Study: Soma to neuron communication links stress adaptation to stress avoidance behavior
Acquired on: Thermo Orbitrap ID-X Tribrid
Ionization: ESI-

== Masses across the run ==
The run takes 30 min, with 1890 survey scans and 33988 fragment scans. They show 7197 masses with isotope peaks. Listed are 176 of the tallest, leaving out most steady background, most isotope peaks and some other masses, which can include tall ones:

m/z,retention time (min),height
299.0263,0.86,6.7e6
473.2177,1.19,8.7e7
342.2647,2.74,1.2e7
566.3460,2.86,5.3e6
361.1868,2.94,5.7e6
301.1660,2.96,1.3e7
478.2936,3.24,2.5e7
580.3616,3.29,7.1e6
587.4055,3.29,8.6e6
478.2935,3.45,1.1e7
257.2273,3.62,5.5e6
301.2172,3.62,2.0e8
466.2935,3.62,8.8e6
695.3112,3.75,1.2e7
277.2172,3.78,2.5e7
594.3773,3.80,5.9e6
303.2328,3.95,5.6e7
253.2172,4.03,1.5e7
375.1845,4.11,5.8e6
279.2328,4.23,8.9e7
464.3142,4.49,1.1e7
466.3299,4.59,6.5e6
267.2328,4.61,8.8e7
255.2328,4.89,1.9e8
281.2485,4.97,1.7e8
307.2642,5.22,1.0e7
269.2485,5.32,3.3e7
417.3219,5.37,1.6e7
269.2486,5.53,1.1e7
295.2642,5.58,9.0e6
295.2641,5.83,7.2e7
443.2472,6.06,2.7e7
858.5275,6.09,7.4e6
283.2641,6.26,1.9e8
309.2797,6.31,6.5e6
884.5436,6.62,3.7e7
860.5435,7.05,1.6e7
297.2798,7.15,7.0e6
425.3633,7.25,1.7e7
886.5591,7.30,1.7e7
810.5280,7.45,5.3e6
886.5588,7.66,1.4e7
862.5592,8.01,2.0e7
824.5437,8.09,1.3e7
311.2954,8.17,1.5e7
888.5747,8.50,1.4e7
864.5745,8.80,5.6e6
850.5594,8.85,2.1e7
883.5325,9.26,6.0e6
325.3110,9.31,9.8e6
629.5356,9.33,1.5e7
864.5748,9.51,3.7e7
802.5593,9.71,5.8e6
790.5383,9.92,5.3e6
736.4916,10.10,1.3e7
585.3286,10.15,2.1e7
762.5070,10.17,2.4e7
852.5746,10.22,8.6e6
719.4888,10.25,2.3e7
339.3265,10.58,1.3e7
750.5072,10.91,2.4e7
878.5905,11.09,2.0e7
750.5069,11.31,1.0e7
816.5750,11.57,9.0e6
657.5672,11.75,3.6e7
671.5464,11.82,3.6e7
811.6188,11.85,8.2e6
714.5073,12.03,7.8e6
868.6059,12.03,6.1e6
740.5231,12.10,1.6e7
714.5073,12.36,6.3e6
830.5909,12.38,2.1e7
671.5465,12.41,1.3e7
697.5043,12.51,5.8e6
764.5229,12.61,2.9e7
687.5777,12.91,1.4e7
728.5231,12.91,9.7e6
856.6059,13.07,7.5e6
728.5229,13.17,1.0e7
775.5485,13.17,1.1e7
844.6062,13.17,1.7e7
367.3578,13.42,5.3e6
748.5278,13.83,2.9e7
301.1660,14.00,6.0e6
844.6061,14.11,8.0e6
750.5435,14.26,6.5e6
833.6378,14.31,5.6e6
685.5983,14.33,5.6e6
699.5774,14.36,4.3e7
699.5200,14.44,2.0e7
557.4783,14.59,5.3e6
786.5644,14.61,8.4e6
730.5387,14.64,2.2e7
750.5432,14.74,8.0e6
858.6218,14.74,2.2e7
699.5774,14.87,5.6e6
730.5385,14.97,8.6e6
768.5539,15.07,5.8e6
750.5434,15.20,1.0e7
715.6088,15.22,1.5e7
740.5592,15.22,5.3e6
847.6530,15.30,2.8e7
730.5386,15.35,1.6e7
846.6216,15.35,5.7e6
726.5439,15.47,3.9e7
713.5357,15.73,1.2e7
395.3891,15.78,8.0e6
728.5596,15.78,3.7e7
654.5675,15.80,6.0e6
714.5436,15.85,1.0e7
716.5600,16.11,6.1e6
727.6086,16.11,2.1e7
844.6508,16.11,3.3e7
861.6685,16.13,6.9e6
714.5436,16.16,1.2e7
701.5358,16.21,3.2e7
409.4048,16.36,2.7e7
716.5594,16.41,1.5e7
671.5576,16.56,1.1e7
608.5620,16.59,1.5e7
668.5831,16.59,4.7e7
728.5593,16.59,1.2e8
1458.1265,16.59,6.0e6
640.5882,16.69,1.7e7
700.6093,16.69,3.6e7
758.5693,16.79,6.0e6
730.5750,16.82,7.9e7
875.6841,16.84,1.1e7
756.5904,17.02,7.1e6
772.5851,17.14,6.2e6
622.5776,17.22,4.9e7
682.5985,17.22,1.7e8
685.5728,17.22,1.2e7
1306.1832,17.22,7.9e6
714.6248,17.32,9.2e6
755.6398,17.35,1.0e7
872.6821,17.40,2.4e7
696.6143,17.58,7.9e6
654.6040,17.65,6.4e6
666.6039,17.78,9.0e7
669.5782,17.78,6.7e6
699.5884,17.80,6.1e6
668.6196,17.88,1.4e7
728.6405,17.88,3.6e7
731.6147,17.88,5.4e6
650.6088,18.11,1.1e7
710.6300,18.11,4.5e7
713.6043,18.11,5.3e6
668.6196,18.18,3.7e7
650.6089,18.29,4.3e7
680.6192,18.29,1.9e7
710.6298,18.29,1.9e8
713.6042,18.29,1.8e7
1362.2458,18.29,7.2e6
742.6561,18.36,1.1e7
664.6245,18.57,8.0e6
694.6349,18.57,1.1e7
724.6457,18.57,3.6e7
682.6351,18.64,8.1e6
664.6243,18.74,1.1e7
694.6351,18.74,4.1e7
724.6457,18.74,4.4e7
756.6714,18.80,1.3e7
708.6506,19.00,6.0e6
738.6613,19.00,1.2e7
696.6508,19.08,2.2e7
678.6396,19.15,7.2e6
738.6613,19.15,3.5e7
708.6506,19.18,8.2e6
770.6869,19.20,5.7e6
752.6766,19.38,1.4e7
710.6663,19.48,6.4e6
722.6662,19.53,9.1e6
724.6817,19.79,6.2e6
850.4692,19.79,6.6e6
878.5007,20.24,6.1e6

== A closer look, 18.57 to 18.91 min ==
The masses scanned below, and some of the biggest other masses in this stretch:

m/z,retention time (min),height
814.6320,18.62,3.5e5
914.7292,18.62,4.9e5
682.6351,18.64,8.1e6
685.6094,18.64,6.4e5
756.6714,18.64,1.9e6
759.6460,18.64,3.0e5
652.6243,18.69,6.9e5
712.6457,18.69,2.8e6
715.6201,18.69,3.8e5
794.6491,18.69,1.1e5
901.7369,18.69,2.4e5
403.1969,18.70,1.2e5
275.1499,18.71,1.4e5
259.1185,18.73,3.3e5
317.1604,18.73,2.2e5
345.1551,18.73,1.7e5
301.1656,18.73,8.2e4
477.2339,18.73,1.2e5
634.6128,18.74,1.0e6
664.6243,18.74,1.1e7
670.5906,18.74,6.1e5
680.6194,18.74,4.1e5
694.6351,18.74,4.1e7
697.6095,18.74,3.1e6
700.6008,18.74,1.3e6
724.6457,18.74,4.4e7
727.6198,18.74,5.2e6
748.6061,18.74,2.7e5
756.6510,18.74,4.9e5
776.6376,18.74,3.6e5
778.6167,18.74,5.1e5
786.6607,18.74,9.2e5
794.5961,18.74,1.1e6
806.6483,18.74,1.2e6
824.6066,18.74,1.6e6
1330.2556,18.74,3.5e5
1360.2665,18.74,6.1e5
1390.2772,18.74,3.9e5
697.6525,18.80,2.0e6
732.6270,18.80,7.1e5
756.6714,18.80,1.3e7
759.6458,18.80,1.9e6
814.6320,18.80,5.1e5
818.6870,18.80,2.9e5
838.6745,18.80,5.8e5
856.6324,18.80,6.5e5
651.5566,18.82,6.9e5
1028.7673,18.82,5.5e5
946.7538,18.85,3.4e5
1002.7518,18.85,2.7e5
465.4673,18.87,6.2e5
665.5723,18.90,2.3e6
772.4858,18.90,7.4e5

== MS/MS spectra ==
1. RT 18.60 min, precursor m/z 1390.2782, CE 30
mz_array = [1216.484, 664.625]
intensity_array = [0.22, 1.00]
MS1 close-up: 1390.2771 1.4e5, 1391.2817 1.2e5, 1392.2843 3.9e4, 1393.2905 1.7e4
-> Ion formula probably C86H169N2O10-. Another ion of the same compound would help confirm this. Much of the strong signal is not assigned to this ion.

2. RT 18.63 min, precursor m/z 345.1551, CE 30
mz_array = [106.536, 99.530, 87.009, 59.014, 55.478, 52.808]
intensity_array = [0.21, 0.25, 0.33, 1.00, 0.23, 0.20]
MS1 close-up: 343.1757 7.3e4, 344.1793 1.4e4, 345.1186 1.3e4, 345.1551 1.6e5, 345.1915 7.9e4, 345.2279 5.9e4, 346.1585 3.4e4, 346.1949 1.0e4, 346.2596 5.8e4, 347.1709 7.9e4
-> Composition C16H25O8-; not identified further. This scan alone may not settle the call. (p = 0.96).
Peaks:
  59.014: C2H3O2-
  87.009: C3H3O3-

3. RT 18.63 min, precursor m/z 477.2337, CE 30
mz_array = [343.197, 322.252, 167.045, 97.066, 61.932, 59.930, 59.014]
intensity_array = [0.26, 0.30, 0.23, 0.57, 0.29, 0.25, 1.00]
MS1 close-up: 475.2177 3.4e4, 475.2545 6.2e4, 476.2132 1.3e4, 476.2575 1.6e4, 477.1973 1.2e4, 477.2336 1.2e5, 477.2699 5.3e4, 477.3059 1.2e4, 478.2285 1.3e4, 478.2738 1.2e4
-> Ion formula probably C22H37O11-. This scan alone may not settle the call. (p = 0.86).
Peaks:
  59.014: C2H3O2-
  97.066: C6H9O-
  343.197: C14H31O9-

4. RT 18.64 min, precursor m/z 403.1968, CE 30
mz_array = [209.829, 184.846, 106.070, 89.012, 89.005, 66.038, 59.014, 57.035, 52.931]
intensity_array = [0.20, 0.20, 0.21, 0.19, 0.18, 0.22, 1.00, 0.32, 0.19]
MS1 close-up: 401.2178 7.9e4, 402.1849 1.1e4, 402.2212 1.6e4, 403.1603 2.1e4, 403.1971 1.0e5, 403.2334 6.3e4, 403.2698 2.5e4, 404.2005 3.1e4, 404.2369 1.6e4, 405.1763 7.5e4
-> Ion formula probably C19H31O9-. This scan alone may not settle the call. The spectrum may be mixed.

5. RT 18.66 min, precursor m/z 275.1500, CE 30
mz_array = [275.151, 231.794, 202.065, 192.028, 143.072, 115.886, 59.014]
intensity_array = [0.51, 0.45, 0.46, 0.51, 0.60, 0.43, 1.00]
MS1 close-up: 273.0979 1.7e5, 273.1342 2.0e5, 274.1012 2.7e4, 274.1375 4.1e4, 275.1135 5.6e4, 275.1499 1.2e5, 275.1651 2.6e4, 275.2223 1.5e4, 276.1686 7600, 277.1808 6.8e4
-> Composition C13H23O6-; not identified further. This scan alone may not settle the call.

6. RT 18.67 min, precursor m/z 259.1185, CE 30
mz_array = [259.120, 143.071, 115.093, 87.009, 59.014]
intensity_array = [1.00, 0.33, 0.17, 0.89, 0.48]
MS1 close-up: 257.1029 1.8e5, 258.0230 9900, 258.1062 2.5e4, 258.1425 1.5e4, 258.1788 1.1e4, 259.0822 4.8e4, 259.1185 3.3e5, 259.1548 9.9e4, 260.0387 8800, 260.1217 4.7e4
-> Composition C12H19O6-; not identified further. (p = 0.99).
Peaks:
  59.014: C2H3O2-
  87.009: C3H3O3-
  143.071: C7H11O3-
  259.120: C12H19O6- (precursor)

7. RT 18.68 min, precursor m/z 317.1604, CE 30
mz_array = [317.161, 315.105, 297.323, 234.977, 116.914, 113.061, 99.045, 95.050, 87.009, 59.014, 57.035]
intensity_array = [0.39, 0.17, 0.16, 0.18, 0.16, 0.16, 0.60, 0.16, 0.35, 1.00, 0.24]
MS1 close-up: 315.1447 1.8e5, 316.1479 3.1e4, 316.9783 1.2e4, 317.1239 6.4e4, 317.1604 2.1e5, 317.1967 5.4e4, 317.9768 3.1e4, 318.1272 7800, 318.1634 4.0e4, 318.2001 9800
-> Ion formula probably C15H25O7-. (p = 0.84).
Peaks:
  57.035: C3H5O-
  59.014: C2H3O2-
  87.009: C3H3O3-
  95.050: C6H7O-
  99.045: C5H7O2-
  113.061: C6H9O2-
  317.161: C15H25O7- (precursor)

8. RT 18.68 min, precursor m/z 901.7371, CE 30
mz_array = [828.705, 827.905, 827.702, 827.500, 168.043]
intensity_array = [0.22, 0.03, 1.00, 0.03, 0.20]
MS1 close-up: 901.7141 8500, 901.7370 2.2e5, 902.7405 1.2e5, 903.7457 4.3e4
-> [M+CH3COO]- of SM 44:1;O2, C49H99N2O6P. (p = 0.98).
Peaks:
  168.043: C4H11NO4P-
  827.702: C48H96N2O6P- (loss of C3H6O2)

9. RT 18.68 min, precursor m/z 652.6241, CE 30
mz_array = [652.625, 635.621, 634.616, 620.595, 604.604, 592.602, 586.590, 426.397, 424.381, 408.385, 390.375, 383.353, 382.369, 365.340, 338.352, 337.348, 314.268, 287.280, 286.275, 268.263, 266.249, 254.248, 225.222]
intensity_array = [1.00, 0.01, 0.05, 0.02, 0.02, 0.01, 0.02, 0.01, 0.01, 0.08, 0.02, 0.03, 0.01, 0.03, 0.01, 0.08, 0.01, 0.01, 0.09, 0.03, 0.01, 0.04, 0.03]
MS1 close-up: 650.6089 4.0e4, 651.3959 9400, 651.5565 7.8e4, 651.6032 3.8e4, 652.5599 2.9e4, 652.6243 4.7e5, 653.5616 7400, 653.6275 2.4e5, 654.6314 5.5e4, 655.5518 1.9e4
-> Composition C41H82NO4-; not identified further. (p = 1.00). Class: Sphingolipids.
Peaks:
  225.222: C15H29O-
  254.248: C16H32NO-
  266.249: C17H32NO-
  286.275: C17H36NO2-
  337.348: C23H45O-
  382.369: C24H48NO2-
  383.353: C24H47O3-
  408.385: C26H50NO2-
  424.381: C26H50NO3-
  604.604: C40H78NO2- (loss of CH4O2)
  634.616: C41H80NO3- (loss of H2O)
  652.625: C41H82NO4- (precursor)

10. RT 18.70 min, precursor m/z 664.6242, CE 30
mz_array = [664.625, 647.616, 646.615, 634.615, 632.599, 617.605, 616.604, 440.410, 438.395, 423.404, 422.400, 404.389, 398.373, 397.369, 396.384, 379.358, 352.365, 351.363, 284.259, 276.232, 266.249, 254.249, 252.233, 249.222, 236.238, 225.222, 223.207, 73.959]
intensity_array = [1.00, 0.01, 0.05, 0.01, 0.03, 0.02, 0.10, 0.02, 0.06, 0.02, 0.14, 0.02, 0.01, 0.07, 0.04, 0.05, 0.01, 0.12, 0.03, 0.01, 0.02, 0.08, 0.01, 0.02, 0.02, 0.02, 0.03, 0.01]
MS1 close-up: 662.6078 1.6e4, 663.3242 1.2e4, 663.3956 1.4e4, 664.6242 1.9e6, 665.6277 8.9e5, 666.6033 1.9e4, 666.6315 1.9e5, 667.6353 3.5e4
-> Composition C42H82NO4-; not identified further. (p = 1.00).
Peaks:
  223.207: C15H27O-
  225.222: C15H29O-
  236.238: C16H30N-
  249.222: C17H29O-
  252.233: C16H30NO-
  254.249: C16H32NO-
  266.249: C17H32NO-
  284.259: C17H34NO2-
  351.363: C24H47O-
  379.358: C25H47O2-
  396.384: C25H50NO2-
  397.369: C25H49O3-
  404.389: C27H50NO-
  422.400: C27H52NO2-
  438.395: C27H52NO3-
  440.410: C27H54NO3-
  616.604: C41H78NO2- (loss of CH4O2)
  632.599: C41H78NO3- (loss of CH4O)
  634.615: C41H80NO3- (loss of CH2O)
  646.615: C42H80NO3- (loss of H2O)
  664.625: C42H82NO4- (precursor)

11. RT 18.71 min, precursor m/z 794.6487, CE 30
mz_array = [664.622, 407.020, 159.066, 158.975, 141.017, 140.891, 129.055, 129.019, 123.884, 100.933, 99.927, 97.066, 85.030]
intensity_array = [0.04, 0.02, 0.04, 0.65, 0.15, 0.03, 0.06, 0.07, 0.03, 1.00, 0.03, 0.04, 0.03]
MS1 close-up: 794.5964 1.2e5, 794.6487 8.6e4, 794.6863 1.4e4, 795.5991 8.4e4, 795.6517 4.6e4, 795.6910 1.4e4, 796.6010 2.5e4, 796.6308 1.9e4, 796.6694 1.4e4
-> Unassigned. The spectrum may be mixed.

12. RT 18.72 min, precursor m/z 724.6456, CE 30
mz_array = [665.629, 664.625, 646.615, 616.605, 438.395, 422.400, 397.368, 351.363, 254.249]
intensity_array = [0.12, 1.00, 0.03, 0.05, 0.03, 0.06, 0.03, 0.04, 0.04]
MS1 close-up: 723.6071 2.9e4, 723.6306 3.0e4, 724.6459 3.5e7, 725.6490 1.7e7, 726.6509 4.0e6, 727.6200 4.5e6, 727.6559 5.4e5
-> Composition C44H86NO6-; not identified further. (p = 1.00).
Peaks:
  422.400: C27H52NO2-
  616.605: C41H78NO2-
  664.625: C42H82NO4- (loss of C2H4O2)

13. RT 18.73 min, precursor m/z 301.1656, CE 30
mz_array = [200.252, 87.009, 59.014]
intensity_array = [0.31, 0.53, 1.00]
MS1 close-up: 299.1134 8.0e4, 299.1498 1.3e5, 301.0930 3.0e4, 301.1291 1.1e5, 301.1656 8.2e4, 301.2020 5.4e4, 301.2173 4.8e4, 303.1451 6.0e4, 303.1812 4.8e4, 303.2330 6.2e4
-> Composition C15H25O6-; not identified further. (p = 0.92).
Peaks:
  59.014: C2H3O2-
  87.009: C3H3O3-

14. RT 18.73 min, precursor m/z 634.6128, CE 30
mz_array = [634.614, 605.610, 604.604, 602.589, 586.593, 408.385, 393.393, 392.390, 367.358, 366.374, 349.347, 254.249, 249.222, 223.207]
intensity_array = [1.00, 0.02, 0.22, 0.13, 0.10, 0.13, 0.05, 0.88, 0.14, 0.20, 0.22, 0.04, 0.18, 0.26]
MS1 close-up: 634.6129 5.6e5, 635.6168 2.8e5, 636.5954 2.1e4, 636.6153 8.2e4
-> Composition C41H80NO3-; not identified further. (p = 0.99). Class: Sphingolipids.
Peaks:
  223.207: C15H27O-
  249.222: C17H29O-
  254.249: C16H32NO-
  349.347: C24H45O-
  366.374: C24H48NO-
  367.358: C24H47O2-
  392.390: C26H50NO-
  408.385: C26H50NO2-
  586.593: C40H76NO- (loss of CH4O2)
  602.589: C40H76NO2- (loss of CH4O)
  604.604: C40H78NO2- (loss of CH2O)
  634.614: C41H80NO3- (precursor)

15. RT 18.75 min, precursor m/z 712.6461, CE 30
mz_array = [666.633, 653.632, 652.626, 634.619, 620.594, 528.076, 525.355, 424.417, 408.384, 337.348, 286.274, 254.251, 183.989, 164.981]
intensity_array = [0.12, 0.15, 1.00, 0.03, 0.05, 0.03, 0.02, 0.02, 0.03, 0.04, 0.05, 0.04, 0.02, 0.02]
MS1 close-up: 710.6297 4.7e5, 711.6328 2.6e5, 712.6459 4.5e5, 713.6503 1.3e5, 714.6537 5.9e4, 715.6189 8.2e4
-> Ion C43H86NO6-, likely [M+CH3COO]- of C41H83NO4; structure open. (p = 0.96). Class: Sphingolipids.
Peaks:
  286.274: C17H36NO2-
  652.626: C41H82NO4- (loss of C2H4O2)

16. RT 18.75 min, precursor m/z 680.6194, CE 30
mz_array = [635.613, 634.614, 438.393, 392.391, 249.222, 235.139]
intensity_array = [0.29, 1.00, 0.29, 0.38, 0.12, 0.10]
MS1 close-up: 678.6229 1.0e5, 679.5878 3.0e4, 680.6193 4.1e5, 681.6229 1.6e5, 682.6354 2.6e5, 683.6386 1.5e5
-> Elutes with scan 14, and the two masses fit one molecule, C41H81NO3, as [M-H]- there and [M+HCOO]- here. That would make the ion C42H82NO5-.
Peaks:
  249.222: C17H29O-
  392.391: C26H50NO-
  634.614: C41H80NO3- (loss of CH2O2)

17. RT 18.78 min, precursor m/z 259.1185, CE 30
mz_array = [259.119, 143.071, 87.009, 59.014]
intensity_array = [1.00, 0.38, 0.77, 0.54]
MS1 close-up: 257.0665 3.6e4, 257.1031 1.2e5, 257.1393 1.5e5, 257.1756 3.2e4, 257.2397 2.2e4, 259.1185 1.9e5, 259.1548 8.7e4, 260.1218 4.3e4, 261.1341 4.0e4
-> Composition C12H19O6-; not identified further. (p = 0.99).
Peaks:
  59.014: C2H3O2-
  87.009: C3H3O3-
  143.071: C7H11O3-
  259.119: C12H19O6- (precursor)

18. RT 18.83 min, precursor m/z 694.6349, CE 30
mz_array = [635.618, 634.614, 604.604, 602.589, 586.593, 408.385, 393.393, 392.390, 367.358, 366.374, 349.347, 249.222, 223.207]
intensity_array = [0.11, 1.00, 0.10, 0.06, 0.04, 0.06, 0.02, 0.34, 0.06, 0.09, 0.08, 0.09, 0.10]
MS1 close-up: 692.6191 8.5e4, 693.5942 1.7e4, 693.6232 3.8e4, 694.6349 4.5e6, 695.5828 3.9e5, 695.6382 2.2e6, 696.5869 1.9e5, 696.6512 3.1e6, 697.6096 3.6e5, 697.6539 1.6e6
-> C41H81NO3, [M+CH3COO]-: Cer 41:1;O2 or an isomer (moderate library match).
Peaks:
  223.207: C15H27O-
  249.222: C17H29O-
  366.374: C24H48NO-
  367.358: C24H47O2-
  392.390: C26H50NO-
  586.593: C40H76NO-
  604.604: C40H78NO2- (loss of C3H6O3)
  634.614: C41H80NO3- (loss of C2H4O2)

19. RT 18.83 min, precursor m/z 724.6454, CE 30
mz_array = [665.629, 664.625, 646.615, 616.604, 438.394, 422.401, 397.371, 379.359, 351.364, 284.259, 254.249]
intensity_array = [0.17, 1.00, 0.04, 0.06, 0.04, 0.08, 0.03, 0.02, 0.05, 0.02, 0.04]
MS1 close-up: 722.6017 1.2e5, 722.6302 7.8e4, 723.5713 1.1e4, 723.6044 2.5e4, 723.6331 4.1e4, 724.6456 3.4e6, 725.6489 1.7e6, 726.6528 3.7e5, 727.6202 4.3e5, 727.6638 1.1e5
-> Composition C44H86NO6-; not identified further. (p = 1.00). Class: Sphingolipids.
Peaks:
  254.249: C16H32NO-
  351.364: C24H47O-
  422.401: C27H52NO2-
  616.604: C41H78NO2-
  664.625: C42H82NO4- (loss of C2H4O2)

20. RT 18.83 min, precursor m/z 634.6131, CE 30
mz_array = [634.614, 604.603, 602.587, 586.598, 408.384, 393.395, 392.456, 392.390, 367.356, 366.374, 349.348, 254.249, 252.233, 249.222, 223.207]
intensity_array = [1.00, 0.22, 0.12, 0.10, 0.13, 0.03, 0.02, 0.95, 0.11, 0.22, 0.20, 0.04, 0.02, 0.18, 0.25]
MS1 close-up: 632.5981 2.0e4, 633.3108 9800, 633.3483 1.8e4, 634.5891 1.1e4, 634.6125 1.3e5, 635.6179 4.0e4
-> Elutes with scan 18, and together they fit one molecule, C41H81NO3, as [M+CH3COO]- there and [M-H]- here. So this ion is probably C41H80NO3-.
Peaks:
  223.207: C15H27O-
  249.222: C17H29O-
  254.249: C16H32NO-
  349.348: C24H45O-
  366.374: C24H48NO-
  392.390: C26H50NO-
  408.384: C26H50NO2-
  602.587: C40H76NO2- (loss of CH4O)
  604.603: C40H78NO2- (loss of CH2O)
  634.614: C41H80NO3- (precursor)

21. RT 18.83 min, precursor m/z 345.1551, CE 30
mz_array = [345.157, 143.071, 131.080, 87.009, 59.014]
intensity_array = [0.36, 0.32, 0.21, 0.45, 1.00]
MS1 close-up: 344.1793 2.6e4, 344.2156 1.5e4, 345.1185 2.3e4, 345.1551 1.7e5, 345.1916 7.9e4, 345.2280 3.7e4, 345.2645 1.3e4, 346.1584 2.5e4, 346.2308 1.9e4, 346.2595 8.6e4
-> Composition C16H25O8-; not identified further. (p = 0.97).
Peaks:
  59.014: C2H3O2-
  87.009: C3H3O3-
  143.071: C7H11O3-
  345.157: C16H25O8- (precursor)

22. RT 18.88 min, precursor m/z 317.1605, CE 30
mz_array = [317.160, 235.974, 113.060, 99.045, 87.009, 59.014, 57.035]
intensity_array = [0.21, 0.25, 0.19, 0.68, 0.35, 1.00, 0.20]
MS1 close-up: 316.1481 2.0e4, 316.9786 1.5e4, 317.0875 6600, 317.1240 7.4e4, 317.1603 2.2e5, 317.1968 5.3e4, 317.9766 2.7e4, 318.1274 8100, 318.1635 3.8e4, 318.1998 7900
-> Ion formula probably C15H25O7-. (p = 0.84).
Peaks:
  57.035: C3H5O-
  59.014: C2H3O2-
  87.009: C3H3O3-
  99.045: C5H7O2-
  113.060: C6H9O2-
  317.160: C15H25O7- (precursor)

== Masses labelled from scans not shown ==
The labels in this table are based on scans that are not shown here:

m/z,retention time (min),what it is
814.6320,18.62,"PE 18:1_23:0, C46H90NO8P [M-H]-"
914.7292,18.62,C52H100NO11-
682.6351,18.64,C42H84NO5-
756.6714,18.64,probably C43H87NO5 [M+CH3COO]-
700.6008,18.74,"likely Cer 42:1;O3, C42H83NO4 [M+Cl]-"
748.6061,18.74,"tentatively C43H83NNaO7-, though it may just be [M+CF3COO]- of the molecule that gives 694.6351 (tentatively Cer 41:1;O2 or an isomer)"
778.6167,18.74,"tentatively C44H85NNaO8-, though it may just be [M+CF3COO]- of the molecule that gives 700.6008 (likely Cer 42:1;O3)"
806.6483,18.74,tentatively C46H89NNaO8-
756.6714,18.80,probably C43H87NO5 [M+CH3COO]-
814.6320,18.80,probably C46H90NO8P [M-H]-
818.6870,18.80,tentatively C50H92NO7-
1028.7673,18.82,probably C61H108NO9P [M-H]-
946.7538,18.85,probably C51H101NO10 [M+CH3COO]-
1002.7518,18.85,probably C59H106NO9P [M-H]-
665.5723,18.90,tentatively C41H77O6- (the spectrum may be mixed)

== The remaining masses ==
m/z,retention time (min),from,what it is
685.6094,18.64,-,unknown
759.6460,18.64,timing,probably [M+NO3]- of the molecule that gives 756.6714 (C43H87NO5)
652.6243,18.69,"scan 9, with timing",probably [M-H]- of the molecule that gives 712.6457 (C41H83NO4)
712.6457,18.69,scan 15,probably C41H83NO4 [M+CH3COO]-
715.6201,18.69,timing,probably [M+NO3]- of the molecule that gives 712.6457 (C41H83NO4)
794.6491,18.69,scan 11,unknown
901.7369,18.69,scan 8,"SM 44:1;O2, C49H99N2O6P [M+CH3COO]-"
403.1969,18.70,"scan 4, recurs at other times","tentatively C19H31O9- (the spectrum may be mixed) (perhaps background, or a peak's tail)"
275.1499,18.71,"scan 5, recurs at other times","probably C13H23O6- (perhaps background, or a peak's tail)"
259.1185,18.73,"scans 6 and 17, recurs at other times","C12H19O6- (perhaps background, or a peak's tail)"
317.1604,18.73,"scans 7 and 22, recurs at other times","tentatively C15H25O7- (perhaps background, or a peak's tail)"
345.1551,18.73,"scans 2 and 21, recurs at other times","probably C16H25O8- (perhaps background, or a peak's tail)"
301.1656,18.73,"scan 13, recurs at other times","C15H25O6- (perhaps background, or a peak's tail)"
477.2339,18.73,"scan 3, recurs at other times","tentatively C22H37O11- (perhaps background, or a peak's tail)"
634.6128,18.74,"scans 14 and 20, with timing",probably [M-H]- of the molecule that gives 694.6351 (tentatively Cer 41:1;O2 or an isomer)
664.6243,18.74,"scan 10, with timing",probably [M-H]- of the molecule that gives 700.6008 (likely Cer 42:1;O3)
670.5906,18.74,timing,probably [M+Cl]- of the molecule that gives 694.6351 (tentatively Cer 41:1;O2 or an isomer)
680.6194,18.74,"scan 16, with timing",probably [M+HCOO]- of the molecule that gives 694.6351 (tentatively Cer 41:1;O2 or an isomer)
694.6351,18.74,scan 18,"tentatively Cer 41:1;O2 or an isomer, C41H81NO3 [M+CH3COO]-"
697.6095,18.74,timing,probably [M+NO3]- of the molecule that gives 694.6351 (tentatively Cer 41:1;O2 or an isomer)
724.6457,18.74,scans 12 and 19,C44H86NO6-
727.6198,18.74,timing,probably [M+NO3]- of the molecule that gives 700.6008 (likely Cer 42:1;O3)
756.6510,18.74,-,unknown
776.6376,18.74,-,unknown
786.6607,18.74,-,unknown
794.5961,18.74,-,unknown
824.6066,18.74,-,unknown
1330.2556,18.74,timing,probably [2M-H]- of the molecule that gives 700.6008 (likely Cer 42:1;O3)
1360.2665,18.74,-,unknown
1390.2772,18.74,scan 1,tentatively C86H169N2O10- (the spectrum may be mixed)
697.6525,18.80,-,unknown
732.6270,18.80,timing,probably [M+Cl]- of the molecule that gives 756.6714 (C43H87NO5)
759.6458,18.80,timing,probably [M+NO3]- of the molecule that gives 756.6714 (C43H87NO5)
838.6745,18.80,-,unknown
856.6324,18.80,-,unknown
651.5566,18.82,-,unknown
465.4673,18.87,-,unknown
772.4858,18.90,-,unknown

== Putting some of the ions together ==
- At 18.64 min, 2 masses probably come from one molecule, C43H87NO5: 756.6714 [M+CH3COO]- and 759.6460 [M+NO3]-.
- At 18.69 min, 3 masses probably come from one molecule, C41H83NO4: 712.6457 [M+CH3COO]-, 652.6243 [M-H]- and 715.6201 [M+NO3]-.
- At 18.74 min, 4 masses probably come from one molecule, likely Cer 42:1;O3 (C42H83NO4): 700.6008 [M+Cl]-, 664.6243 [M-H]-, 727.6198 [M+NO3]- and 1330.2556 [2M-H]-.
- At 18.74 min, 5 masses probably come from one molecule, tentatively Cer 41:1;O2 or an isomer (C41H81NO3): 694.6351 [M+CH3COO]-, 634.6128 [M-H]-, 680.6194 [M+HCOO]-, 670.5906 [M+Cl]- and 697.6095 [M+NO3]-.
- At 18.80 min, 3 masses probably come from one molecule, C43H87NO5: 756.6714 [M+CH3COO]-, 732.6270 [M+Cl]- and 759.6458 [M+NO3]-.